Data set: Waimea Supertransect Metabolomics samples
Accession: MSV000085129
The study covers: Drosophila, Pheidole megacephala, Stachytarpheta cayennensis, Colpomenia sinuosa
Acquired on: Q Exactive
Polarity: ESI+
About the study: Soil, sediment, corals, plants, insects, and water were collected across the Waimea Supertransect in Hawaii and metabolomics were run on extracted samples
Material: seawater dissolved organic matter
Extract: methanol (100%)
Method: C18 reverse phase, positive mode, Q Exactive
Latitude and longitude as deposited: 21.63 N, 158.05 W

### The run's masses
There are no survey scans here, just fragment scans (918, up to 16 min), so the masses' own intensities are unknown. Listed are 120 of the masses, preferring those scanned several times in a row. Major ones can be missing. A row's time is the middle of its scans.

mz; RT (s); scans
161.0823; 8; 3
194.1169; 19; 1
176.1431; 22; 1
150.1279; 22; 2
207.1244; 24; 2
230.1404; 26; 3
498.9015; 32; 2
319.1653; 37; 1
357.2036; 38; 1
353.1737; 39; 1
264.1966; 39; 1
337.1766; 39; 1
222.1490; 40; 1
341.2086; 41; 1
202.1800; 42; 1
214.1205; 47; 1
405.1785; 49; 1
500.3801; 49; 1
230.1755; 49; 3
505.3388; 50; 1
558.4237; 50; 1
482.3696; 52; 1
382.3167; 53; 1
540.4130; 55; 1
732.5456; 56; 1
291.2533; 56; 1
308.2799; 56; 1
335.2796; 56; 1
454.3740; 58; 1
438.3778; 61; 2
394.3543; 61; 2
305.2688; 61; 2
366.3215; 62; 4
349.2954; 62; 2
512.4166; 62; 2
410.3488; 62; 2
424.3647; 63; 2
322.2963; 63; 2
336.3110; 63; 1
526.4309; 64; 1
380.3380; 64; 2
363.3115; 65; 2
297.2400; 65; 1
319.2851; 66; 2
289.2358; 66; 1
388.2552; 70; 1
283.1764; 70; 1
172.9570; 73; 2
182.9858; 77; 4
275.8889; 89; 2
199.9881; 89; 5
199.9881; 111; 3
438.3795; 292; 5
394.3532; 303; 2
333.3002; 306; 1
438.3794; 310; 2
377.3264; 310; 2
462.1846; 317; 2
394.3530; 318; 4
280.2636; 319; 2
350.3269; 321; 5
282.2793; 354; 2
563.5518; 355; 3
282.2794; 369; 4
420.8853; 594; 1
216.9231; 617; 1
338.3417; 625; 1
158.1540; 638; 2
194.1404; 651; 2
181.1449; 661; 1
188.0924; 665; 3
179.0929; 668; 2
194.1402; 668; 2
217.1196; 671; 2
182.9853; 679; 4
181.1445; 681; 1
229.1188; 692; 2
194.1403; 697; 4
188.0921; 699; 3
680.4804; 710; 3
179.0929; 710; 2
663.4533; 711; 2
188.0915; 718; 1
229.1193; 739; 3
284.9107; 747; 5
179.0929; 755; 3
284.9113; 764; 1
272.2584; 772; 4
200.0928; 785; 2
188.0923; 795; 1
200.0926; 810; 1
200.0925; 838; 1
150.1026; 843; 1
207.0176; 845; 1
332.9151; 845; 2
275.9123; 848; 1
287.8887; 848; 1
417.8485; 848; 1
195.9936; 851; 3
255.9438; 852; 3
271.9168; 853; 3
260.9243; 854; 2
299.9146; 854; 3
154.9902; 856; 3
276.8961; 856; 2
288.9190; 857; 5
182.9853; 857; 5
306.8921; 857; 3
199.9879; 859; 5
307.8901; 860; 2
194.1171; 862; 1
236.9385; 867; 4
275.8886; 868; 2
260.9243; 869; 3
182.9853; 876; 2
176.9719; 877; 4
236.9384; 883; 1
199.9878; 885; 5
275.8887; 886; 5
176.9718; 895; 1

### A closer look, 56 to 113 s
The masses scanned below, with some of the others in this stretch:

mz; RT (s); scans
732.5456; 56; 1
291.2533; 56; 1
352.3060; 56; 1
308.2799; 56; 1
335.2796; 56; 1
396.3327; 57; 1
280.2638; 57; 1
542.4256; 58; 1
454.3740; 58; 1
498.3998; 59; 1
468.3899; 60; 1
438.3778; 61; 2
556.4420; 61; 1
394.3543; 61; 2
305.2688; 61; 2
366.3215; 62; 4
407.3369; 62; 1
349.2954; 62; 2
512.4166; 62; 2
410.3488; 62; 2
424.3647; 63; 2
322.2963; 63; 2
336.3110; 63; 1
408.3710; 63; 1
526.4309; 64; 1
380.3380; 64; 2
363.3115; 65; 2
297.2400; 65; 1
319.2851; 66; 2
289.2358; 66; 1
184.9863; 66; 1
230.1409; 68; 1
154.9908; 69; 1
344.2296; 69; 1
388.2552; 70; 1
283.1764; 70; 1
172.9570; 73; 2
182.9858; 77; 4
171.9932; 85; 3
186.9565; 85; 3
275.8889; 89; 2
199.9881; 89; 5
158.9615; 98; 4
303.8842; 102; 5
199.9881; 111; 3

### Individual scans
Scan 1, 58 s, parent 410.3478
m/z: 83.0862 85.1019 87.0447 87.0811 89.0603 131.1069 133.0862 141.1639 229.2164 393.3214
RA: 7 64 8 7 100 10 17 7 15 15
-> Tentatively 2-[2-[2-[2-(2-undecoxyethoxy)ethoxy]ethoxy]ethoxy]ethanol, CCCCCCCCCCCOCCOCCOCCOCCOCCO or a related isomer (C21H44O6, [M+NH4]+).
Annotated peaks:
- 393.3214: C21H45O6+ (NH3 lost)
- 141.1639: C10H21+
- 131.1069: C7H15O2+
- 87.0811: C5H11O+
- 87.0447: C4H7O2+
- 85.1019: C6H13+
- 83.0862: C6H11+

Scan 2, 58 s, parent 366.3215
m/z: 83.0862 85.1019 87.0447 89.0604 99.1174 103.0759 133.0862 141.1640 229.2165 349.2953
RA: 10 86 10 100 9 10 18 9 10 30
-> C19H44NO5+; most likely C19H40O5 as [M+NH4]+. No structure assigned.
Annotated peaks:
- 349.2953: C19H41O5+ (NH3 lost)
- 141.1640: C10H21+
- 103.0759: C5H11O2+
- 99.1174: C7H15+
- 87.0447: C4H7O2+
- 85.1019: C6H13+
- 83.0862: C6H11+

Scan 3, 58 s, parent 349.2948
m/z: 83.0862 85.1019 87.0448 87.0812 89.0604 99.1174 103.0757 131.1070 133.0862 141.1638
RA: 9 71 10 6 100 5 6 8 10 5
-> Comes out with scan 2, and the two masses fit one molecule, C19H40O5, as [M+NH4]+ there and [M+H]+ here. That would make the ion C19H41O5+.
Annotated peaks:
- 141.1638: C10H21+
- 131.1070: C7H15O2+
- 103.0757: C5H11O2+
- 99.1174: C7H15+
- 87.0812: C5H11O+
- 87.0448: C4H7O2+
- 85.1019: C6H13+
- 83.0862: C6H11+

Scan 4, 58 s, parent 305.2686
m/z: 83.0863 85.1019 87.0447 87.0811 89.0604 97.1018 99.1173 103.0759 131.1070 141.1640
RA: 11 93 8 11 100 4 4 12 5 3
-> C17H37O4+; most likely C17H36O4 as [M+H]+. No structure assigned.
Annotated peaks:
- 131.1070: C7H15O2+
- 103.0759: C5H11O2+
- 99.1173: C7H15+
- 87.0811: C5H11O+
- 87.0447: C4H7O2+
- 85.1019: C6H13+
- 83.0863: C6H11+
Candidates for C17H36O4 [M+H]+, with the chance of each:
- CCCCCCCCCCOCCOCCOCC(C)O (in silico): 0.17
- CCCCCCCCCCOCCOCCOCCCO (in silico): 0.03
- none of these: 0.80

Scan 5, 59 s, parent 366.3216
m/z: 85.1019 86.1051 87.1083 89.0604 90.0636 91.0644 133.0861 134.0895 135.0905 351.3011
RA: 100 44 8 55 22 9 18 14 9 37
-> C19H44NO5+; most likely C19H40O5 as [M+NH4]+. No structure assigned. Likely class: Organooxygen compounds.
Annotated peaks:
- 85.1019: C6H13+

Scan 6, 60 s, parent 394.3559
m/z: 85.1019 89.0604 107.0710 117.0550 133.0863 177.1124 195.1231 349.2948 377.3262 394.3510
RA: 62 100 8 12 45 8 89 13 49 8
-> C21H48NO5+; most likely C21H44O5 as [M+NH4]+. No structure assigned.
Annotated peaks:
- 394.3510: C21H48NO5+ (precursor)
- 377.3262: C21H45O5+ (NH3 lost)
- 349.2948: C19H41O5+ (C2H7N lost)
- 195.1231: C8H19O5+
- 117.0550: C5H9O3+
- 107.0710: C4H11O3+
- 85.1019: C6H13+
Candidates for C21H44O5 [M+NH4]+, with the chance of each:
- 2-[2-[2-(2-tridecoxyethoxy)ethoxy]ethoxy]ethanol, CCCCCCCCCCCCCOCCOCCOCCOCCO: 0.22
- 2-[2-[2-[2-(11-methyldodecoxy)ethoxy]ethoxy]ethoxy]ethanol, CC(C)CCCCCCCCCCOCCOCCOCCOCCO: 0.11
- CCCCCCCCCC(C)CCOCCOCCOCCOCCO (in silico): 0.03
- none of these: 0.64

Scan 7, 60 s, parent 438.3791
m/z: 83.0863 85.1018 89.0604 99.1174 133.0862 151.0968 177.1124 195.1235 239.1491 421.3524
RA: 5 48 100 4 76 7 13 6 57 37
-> C23H52NO6+; most likely C23H48O6 as [M+NH4]+. No structure assigned.
Annotated peaks:
- 421.3524: C23H49O6+ (NH3 lost)
- 239.1491: C10H23O6+
- 195.1235: C8H19O5+
- 151.0968: C6H15O4+
- 85.1018: C6H13+
- 83.0863: C6H11+

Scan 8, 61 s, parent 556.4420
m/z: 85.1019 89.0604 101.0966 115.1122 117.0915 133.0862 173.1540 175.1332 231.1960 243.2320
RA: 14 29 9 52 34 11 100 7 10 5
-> C28H62NO9+; most likely C28H58O9 as [M+NH4]+. No structure assigned.
Annotated peaks:
- 243.2320: C15H31O2+
- 231.1960: C13H27O3+
- 175.1332: C9H19O3+
- 173.1540: C10H21O2+
- 133.0862: C6H13O3+
- 117.0915: C6H13O2+
- 115.1122: C7H15O+
- 101.0966: C6H13O+
- 89.0604: C4H9O2+
- 85.1019: C6H13+
Candidates for C28H58O9 [M+NH4]+, with the chance of each:
- CCCCOCC(C)OCC(C)OCC(C)OCC(C)OCC(C)OCC(C)OCC(C)OCC(C)O: 0.10
- none of these: 0.90

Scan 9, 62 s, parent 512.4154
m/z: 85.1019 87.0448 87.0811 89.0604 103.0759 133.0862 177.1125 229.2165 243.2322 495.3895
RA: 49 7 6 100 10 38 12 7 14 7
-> Tentatively Dodecylheptaglycol, CCCCCCCCCCCCOCCOCCOCCOCCOCCOCCOCCO or a related isomer (C26H54O8, [M+NH4]+).
Annotated peaks:
- 495.3895: C26H55O8+ (NH3 lost)
- 243.2322: C15H31O2+
- 229.2165: C14H29O2+
- 177.1125: C8H17O4+
- 133.0862: C6H13O3+
- 103.0759: C5H11O2+
- 89.0604: C4H9O2+
- 87.0811: C5H11O+
- 87.0448: C4H7O2+
- 85.1019: C6H13+

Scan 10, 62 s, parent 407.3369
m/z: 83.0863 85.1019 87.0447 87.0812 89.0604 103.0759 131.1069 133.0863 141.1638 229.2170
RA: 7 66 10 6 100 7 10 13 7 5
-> Tentatively Laureth-5, CCCCCCCCCCCCOCCOCCOCCOCCOCCO or a related isomer (C22H46O6, [M+H]+).
Annotated peaks:
- 229.2170: C14H29O2+
- 141.1638: C10H21+
- 131.1069: C7H15O2+
- 103.0759: C5H11O2+
- 87.0812: C5H11O+
- 87.0447: C4H7O2+
- 85.1019: C6H13+
- 83.0863: C6H11+

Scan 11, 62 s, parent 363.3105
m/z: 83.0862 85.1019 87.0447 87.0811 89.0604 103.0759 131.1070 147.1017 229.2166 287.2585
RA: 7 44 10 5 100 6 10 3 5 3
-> C20H43O5+; most likely C20H42O5 as [M+H]+. No structure assigned. Likely class: Organooxygen compounds.
Annotated peaks:
- 229.2166: C14H29O2+
- 131.1070: C7H15O2+
- 103.0759: C5H11O2+
- 87.0811: C5H11O+
- 87.0447: C4H7O2+
- 85.1019: C6H13+
- 83.0862: C6H11+

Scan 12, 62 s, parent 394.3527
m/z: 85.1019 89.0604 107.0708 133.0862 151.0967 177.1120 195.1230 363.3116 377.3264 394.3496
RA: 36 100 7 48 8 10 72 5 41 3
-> C21H48NO5+; most likely C21H44O5 as [M+NH4]+. No structure assigned. A better scan would help confirm this.
Annotated peaks:
- 377.3264: C21H45O5+ (NH3 lost)
- 363.3116: C20H43O5+ (CH5N lost)
- 195.1230: C8H19O5+
- 151.0967: C6H15O4+
- 107.0708: C4H11O3+
- 85.1019: C6H13+
Candidates for C21H44O5 [M+NH4]+, with the chance of each:
- 2-[2-[2-(2-tridecoxyethoxy)ethoxy]ethoxy]ethanol, CCCCCCCCCCCCCOCCOCCOCCOCCO: 0.35
- 2-[2-[2-[2-(11-methyldodecoxy)ethoxy]ethoxy]ethoxy]ethanol, CC(C)CCCCCCCCCCOCCOCCOCCOCCO: 0.10
- CCCCCCCCCC(C)CCOCCOCCOCCOCCO (in silico): 0.03
- none of these: 0.52

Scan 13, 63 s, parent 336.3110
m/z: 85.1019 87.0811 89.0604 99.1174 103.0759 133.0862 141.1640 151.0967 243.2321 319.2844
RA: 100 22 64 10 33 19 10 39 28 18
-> Tentatively Triethylene Glycol Monododecyl Ether, CCCCCCCCCCCCOCCOCCOCCO or a related isomer (C18H38O4, [M+NH4]+).
Annotated peaks:
- 319.2844: C18H39O4+ (NH3 lost)
- 243.2321: C15H31O2+
- 151.0967: C6H15O4+
- 141.1640: C10H21+
- 103.0759: C5H11O2+
- 99.1174: C7H15+
- 87.0811: C5H11O+
- 85.1019: C6H13+

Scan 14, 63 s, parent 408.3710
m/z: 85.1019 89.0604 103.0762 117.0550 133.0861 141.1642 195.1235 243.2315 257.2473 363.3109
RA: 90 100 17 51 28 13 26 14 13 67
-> Ion formula probably C22H50NO5+.
Annotated peaks:
- 363.3109: C20H43O5+ (C2H7N lost)
- 195.1235: C8H19O5+
- 141.1642: C10H21+
- 117.0550: C5H9O3+
- 103.0762: C5H11O2+
- 85.1019: C6H13+
Candidates for C22H46O5 [M+NH4]+, with the chance of each:
- 1-[2-[2-[2-(2-ethoxyethoxy)ethoxy]ethoxy]ethoxy]dodecane, CCCCCCCCCCCCOCCOCCOCCOCCOCC: 0.09
- 2-[2-[2-(2-tetradecoxyethoxy)ethoxy]ethoxy]ethanol, CCCCCCCCCCCCCCOCCOCCOCCOCCO: 0.05
- none of these: 0.86

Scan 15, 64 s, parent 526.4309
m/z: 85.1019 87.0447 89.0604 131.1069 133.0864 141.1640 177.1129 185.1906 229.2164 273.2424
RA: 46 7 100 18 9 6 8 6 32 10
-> Tentatively CCCCCCCCCCOCCOCCOCCOCCOCCOCCOCCOC(C)C or a related isomer (C27H56O8, [M+NH4]+). Likely class: Organooxygen compounds.
Annotated peaks:
- 273.2424: C16H33O3+
- 229.2164: C14H29O2+
- 185.1906: C12H25O+
- 141.1640: C10H21+
- 131.1069: C7H15O2+
- 87.0447: C4H7O2+
- 85.1019: C6H13+

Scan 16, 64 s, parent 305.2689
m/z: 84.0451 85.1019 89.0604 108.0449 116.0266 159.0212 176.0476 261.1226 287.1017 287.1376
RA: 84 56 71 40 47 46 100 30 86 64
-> Low-mass fragments fit 89.0604 C4H9O2+, 85.1019 C6H13+, 84.0451 C4H6NO+. Possible markers: 89.0604 (polyethylene glycol unit), 84.0451 (glutamate or glutamine fragment).

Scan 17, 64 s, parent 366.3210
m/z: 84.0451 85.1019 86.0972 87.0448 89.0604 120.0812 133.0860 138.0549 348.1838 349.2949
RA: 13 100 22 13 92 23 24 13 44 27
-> The ion is C19H44NO5+. A better scan would help confirm this.
Annotated peaks:
- 349.2949: C19H41O5+ (NH3 lost)
- 87.0448: C4H7O2+
- 85.1019: C6H13+

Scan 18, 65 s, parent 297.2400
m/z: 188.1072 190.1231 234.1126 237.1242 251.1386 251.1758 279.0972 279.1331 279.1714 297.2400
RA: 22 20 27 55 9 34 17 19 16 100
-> Unassigned.

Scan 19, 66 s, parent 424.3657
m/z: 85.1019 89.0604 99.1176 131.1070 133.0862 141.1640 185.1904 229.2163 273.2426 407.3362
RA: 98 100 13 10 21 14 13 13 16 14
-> Appears at about the same time as scan 10, and the two masses fit one molecule, C22H46O6, as [M+H]+ there and [M+NH4]+ here. Likely Laureth-5, CCCCCCCCCCCCOCCOCCOCCOCCOCCO or a close isomer (C22H46O6, [M+NH4]+).
Annotated peaks:
- 407.3362: C22H47O6+ (NH3 lost)
- 229.2163: C14H29O2+
- 185.1904: C12H25O+
- 141.1640: C10H21+
- 131.1070: C7H15O2+
- 99.1176: C7H15+
- 85.1019: C6H13+

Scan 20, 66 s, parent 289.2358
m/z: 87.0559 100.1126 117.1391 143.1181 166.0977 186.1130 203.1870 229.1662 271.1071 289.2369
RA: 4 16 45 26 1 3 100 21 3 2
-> C12H29N6O2+; most likely C12H28N6O2 as [M+H]+. No structure assigned.
Annotated peaks:
- 289.2369: C12H29N6O2+ (precursor)
- 229.1662: C10H21N4O2+ (C2H8N2 lost)
- 203.1870: C9H23N4O+ (C3H6N2O lost)
- 143.1181: C7H15N2O+
- 117.1391: C6H17N2+
- 100.1126: C6H14N+
- 87.0559: C3H7N2O+
Candidates for C12H28N6O2 [M+H]+, with the chance of each:
- CN(C)NC(=O)NCCCCCCNC(=O)NN(C)C: 0.25
- NCCNC(=O)NCCCCCCNC(=O)NCCN: 0.20
- none of these: 0.55

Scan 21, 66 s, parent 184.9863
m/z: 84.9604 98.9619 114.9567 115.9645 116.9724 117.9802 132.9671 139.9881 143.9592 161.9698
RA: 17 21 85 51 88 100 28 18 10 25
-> Likely inorganic or metal-containing ion.

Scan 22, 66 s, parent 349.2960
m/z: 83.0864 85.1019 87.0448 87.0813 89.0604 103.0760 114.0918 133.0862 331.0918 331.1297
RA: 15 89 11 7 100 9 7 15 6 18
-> Comes out with scan 2, and the two masses fit one molecule, C19H40O5, as [M+NH4]+ there and [M+H]+ here. So this ion is probably C19H41O5+.
Annotated peaks:
- 103.0760: C5H11O2+
- 87.0813: C5H11O+
- 87.0448: C4H7O2+
- 85.1019: C6H13+
- 83.0864: C6H11+
Candidates for C19H40O5 [M+H]+, with the chance of each:
- CCCCCCCCCCOCCOCCOCCOCC(C)O (in silico): 0.08
- CCCCCCCCCCOCC(C)OCCOCCOCCO (in silico): 0.03
- CCCCCCCCCCOCCOCCOCCOCCCO (in silico): 0.03
- none of these: 0.86

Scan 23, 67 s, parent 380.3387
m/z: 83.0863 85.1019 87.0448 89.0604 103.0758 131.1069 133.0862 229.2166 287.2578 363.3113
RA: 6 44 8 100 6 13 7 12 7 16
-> Elutes with scan 11, and the two masses fit one molecule, C20H42O5, as [M+H]+ there and [M+NH4]+ here. [M+NH4]+ of C20H42O5: 3,6,9,12-Tetraoxatetracosan-1-ol, CCCCCCCCCCCCOCCOCCOCCOCCO, or an isomer much like it.
Annotated peaks:
- 363.3113: C20H43O5+ (NH3 lost)
- 287.2578: C17H35O3+
- 131.1069: C7H15O2+
- 103.0758: C5H11O2+
- 87.0448: C4H7O2+
- 85.1019: C6H13+
- 83.0863: C6H11+
Candidates for C20H42O5 [M+NH4]+, with the chance of each:
- 3,6,9,12-Tetraoxatetracosan-1-ol, CCCCCCCCCCCCOCCOCCOCCOCCO: 0.16
- CCCCCCCCCCOCCOCCOCC(C)OCC(C)O (in silico): 0.07
- none of these: 0.77

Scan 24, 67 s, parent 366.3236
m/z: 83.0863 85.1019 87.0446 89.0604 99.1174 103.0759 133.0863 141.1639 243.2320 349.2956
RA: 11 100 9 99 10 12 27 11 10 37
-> C19H44NO5+; most likely C19H40O5 as [M+NH4]+. No structure assigned.
Annotated peaks:
- 349.2956: C19H41O5+ (NH3 lost)
- 141.1639: C10H21+
- 103.0759: C5H11O2+
- 99.1174: C7H15+
- 87.0446: C4H7O2+
- 85.1019: C6H13+
- 83.0863: C6H11+

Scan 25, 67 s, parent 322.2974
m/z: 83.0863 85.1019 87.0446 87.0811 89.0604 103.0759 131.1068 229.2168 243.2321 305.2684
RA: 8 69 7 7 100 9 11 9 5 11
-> Comes out with scan 4, and the two masses fit one molecule, C17H36O4, as [M+H]+ there and [M+NH4]+ here. So this ion is probably C17H40NO4+.
Annotated peaks:
- 305.2684: C17H37O4+ (NH3 lost)
- 243.2321: C15H31O2+
- 229.2168: C14H29O2+
- 131.1068: C7H15O2+
- 103.0759: C5H11O2+
- 87.0811: C5H11O+
- 87.0446: C4H7O2+
- 85.1019: C6H13+
- 83.0863: C6H11+
Candidates for C17H36O4 [M+NH4]+, with the chance of each:
- CCCCCCCCCCOCCOCCOCC(C)O (in silico): 0.16
- none of these: 0.84

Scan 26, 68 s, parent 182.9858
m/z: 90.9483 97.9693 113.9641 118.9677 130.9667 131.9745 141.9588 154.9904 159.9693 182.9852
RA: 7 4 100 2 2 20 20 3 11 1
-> Likely inorganic or metal-containing ion.

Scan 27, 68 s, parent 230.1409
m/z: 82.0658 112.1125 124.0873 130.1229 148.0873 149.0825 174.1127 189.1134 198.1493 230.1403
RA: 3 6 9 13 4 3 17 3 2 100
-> The ion is C12H16N5+. A better scan would help confirm this.

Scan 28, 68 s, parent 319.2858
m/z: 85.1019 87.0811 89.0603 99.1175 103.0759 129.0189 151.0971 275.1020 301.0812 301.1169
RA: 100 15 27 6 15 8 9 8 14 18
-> Elutes with scan 13, and together they fit one molecule, C18H38O4, as [M+NH4]+ there and [M+H]+ here. So this ion is probably C18H39O4+.
Annotated peaks:
- 151.0971: C6H15O4+
- 103.0759: C5H11O2+
- 99.1175: C7H15+
- 87.0811: C5H11O+
- 85.1019: C6H13+

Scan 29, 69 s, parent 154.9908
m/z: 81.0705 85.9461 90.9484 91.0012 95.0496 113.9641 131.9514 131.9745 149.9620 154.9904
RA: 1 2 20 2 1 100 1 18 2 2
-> Likely iron adduct ion: FeC4H7N2O+.

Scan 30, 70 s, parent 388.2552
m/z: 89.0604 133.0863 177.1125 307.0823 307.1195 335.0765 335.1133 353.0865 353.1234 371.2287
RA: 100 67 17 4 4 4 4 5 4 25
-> Likely Octaethylene glycol, OCCOCCOCCOCCOCCOCCOCCOCCO (C16H34O9, [M+NH4]+).
Annotated peaks:
- 371.2287: C16H35O9+ (NH3 lost)
- 177.1125: C8H17O4+
- 133.0863: C6H13O3+
- 89.0604: C4H9O2+
Candidates for C16H34O9 [M+NH4]+, with the chance of each:
- Octaethylene glycol, OCCOCCOCCOCCOCCOCCOCCOCCO: 0.88
- none of these: 0.12

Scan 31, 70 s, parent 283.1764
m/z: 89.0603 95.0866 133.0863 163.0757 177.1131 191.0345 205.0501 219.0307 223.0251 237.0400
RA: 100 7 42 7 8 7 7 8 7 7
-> Tentatively Hexaethylene glycol, OCCOCCOCCOCCOCCOCCO (C12H26O7, [M+H]+).
Annotated peaks:
- 177.1131: C8H17O4+
- 133.0863: C6H13O3+
- 95.0866: C7H11+
- 89.0603: C4H9O2+
Candidates for C12H26O7 [M+H]+, with the chance of each:
- Hexaethylene glycol, OCCOCCOCCOCCOCCOCCO: 0.61
- none of these: 0.39

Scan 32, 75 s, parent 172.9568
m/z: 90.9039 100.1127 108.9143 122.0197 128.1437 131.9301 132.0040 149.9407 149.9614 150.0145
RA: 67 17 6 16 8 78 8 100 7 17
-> Likely inorganic or metal-containing ion.

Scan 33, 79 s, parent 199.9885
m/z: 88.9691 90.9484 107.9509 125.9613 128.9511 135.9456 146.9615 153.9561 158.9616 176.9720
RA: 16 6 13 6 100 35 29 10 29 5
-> Likely inorganic or metal-containing ion.

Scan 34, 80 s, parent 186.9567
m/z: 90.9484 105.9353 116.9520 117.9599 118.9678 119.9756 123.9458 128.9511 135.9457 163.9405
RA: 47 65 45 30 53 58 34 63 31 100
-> Likely inorganic or metal-containing ion.

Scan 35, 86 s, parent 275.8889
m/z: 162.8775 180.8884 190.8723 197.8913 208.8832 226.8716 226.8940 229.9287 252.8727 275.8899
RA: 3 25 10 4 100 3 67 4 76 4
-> Likely inorganic or metal-containing ion.

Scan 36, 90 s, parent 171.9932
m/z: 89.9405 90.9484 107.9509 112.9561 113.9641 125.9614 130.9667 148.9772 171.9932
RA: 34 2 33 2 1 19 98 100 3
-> Likely inorganic or metal-containing ion.

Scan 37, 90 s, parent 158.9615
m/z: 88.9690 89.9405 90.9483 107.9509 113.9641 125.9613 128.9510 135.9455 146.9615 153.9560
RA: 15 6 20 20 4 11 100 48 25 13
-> Likely salt cluster ion.

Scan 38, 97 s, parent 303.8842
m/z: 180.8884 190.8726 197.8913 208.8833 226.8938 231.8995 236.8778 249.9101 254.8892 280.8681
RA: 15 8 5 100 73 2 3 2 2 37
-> Likely inorganic or metal-containing ion.

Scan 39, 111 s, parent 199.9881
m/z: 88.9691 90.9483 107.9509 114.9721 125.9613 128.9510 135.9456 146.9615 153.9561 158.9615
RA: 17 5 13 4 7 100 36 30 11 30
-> Likely inorganic or metal-containing ion.

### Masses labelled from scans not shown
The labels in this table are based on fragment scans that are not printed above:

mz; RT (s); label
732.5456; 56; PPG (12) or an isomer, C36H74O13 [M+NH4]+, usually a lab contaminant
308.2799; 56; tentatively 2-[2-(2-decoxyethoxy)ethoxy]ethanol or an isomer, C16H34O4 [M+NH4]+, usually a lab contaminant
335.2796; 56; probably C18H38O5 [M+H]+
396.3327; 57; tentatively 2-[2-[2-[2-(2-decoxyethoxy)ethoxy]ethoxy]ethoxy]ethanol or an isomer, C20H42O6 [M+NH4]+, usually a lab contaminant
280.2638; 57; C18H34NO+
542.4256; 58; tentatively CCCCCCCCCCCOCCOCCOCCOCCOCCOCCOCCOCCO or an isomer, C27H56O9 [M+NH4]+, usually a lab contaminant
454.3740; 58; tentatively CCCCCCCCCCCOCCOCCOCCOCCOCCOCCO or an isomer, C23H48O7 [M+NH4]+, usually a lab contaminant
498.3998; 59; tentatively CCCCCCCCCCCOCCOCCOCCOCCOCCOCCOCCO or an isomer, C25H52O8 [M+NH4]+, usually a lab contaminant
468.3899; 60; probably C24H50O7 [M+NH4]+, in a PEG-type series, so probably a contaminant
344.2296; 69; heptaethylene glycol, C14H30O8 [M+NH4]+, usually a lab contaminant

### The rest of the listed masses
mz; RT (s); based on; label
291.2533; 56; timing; probably [M+H]+ of the molecule that gives 308.2799 (tentatively 2-[2-(2-decoxyethoxy)ethoxy]ethanol or an isomer), usually a lab contaminant
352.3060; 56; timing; probably [M+NH4]+ of the molecule that gives 335.2796 (C18H38O5)
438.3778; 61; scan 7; probably C23H48O6 [M+NH4]+
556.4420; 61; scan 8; probably C28H58O9 [M+NH4]+, in a PEG-type series, so probably a contaminant
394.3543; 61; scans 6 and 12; probably C21H44O5 [M+NH4]+
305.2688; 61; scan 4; probably C17H36O4 [M+H]+
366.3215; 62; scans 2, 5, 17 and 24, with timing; probably [M+NH4]+ of the molecule that gives 349.2954 (C19H40O5)
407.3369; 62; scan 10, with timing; probably [M+H]+ of the molecule that gives 424.3647 (likely Laureth-5 or an isomer), usually a lab contaminant
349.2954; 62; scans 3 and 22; probably C19H40O5 [M+H]+
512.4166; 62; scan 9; tentatively Dodecylheptaglycol or an isomer, C26H54O8 [M+NH4]+, usually a lab contaminant
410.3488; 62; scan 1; tentatively 2-[2-[2-[2-(2-undecoxyethoxy)ethoxy]ethoxy]ethoxy]ethanol or an isomer, C21H44O6 [M+NH4]+, usually a lab contaminant
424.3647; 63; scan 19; likely Laureth-5 or an isomer, C22H46O6 [M+NH4]+, usually a lab contaminant
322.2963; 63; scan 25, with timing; probably [M+NH4]+ of the molecule that gives 305.2688 (C17H36O4)
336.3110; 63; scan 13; tentatively Triethylene Glycol Monododecyl Ether or an isomer, C18H38O4 [M+NH4]+, usually a lab contaminant
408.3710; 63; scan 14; tentatively C22H50NO5+
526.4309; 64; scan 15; tentatively CCCCCCCCCCOCCOCCOCCOCCOCCOCCOCCOC(C)C or an isomer, C27H56O8 [M+NH4]+, usually a lab contaminant
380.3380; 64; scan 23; 3,6,9,12-Tetraoxatetracosan-1-ol or an isomer, C20H42O5 [M+NH4]+, usually a lab contaminant
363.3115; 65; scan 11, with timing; probably [M+H]+ of the molecule that gives 380.3380 (3,6,9,12-Tetraoxatetracosan-1-ol or an isomer), usually a lab contaminant
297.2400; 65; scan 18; unknown
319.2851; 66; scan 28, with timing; probably [M+H]+ of the molecule that gives 336.3110 (tentatively Triethylene Glycol Monododecyl Ether or an isomer), usually a lab contaminant
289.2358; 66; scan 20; probably C12H28N6O2 [M+H]+
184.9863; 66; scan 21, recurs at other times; probably an inorganic or metal-containing ion (perhaps background, or a peak's tail)
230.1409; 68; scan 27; probably C12H16N5+
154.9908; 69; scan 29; probably an iron adduct ion
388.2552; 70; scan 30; likely Octaethylene glycol, C16H34O9 [M+NH4]+, usually a lab contaminant
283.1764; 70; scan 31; tentatively Hexaethylene glycol, C12H26O7 [M+H]+, usually a lab contaminant
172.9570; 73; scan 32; probably an inorganic or metal-containing ion
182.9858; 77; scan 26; probably an inorganic or metal-containing ion
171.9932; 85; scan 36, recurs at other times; probably an inorganic or metal-containing ion (perhaps background, or a peak's tail)
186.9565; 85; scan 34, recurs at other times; probably an inorganic or metal-containing ion (perhaps background, or a peak's tail)
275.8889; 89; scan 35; probably an inorganic or metal-containing ion
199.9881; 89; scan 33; probably an inorganic or metal-containing ion
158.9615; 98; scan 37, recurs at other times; probably a salt cluster ion (perhaps background, or a peak's tail)
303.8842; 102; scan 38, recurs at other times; probably an inorganic or metal-containing ion (perhaps background, or a peak's tail)
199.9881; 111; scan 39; probably an inorganic or metal-containing ion

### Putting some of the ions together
- At 56 s, 2 masses probably come from one molecule, tentatively 2-[2-(2-decoxyethoxy)ethoxy]ethanol or an isomer (C16H34O4), usually a lab contaminant: 308.2799 [M+NH4]+ and 291.2533 [M+H]+.
- At 56 s, 2 masses probably come from one molecule, C18H38O5: 335.2796 [M+H]+ and 352.3060 [M+NH4]+.
- At 61 s, 2 masses probably come from one molecule, C17H36O4: 305.2688 [M+H]+ and 322.2963 [M+NH4]+.
- At 62 s, 2 masses probably come from one molecule, C19H40O5: 349.2954 [M+H]+ and 366.3215 [M+NH4]+.
- At 63 s, 2 masses probably come from one molecule, likely Laureth-5 or an isomer (C22H46O6), usually a lab contaminant: 424.3647 [M+NH4]+ and 407.3369 [M+H]+.
- At 63 s, 2 masses probably come from one molecule, tentatively Triethylene Glycol Monododecyl Ether or an isomer (C18H38O4), usually a lab contaminant: 336.3110 [M+NH4]+ and 319.2851 [M+H]+.
- At 64 s, 2 masses probably come from one molecule, 3,6,9,12-Tetraoxatetracosan-1-ol or an isomer (C20H42O5), usually a lab contaminant: 380.3380 [M+NH4]+ and 363.3115 [M+H]+.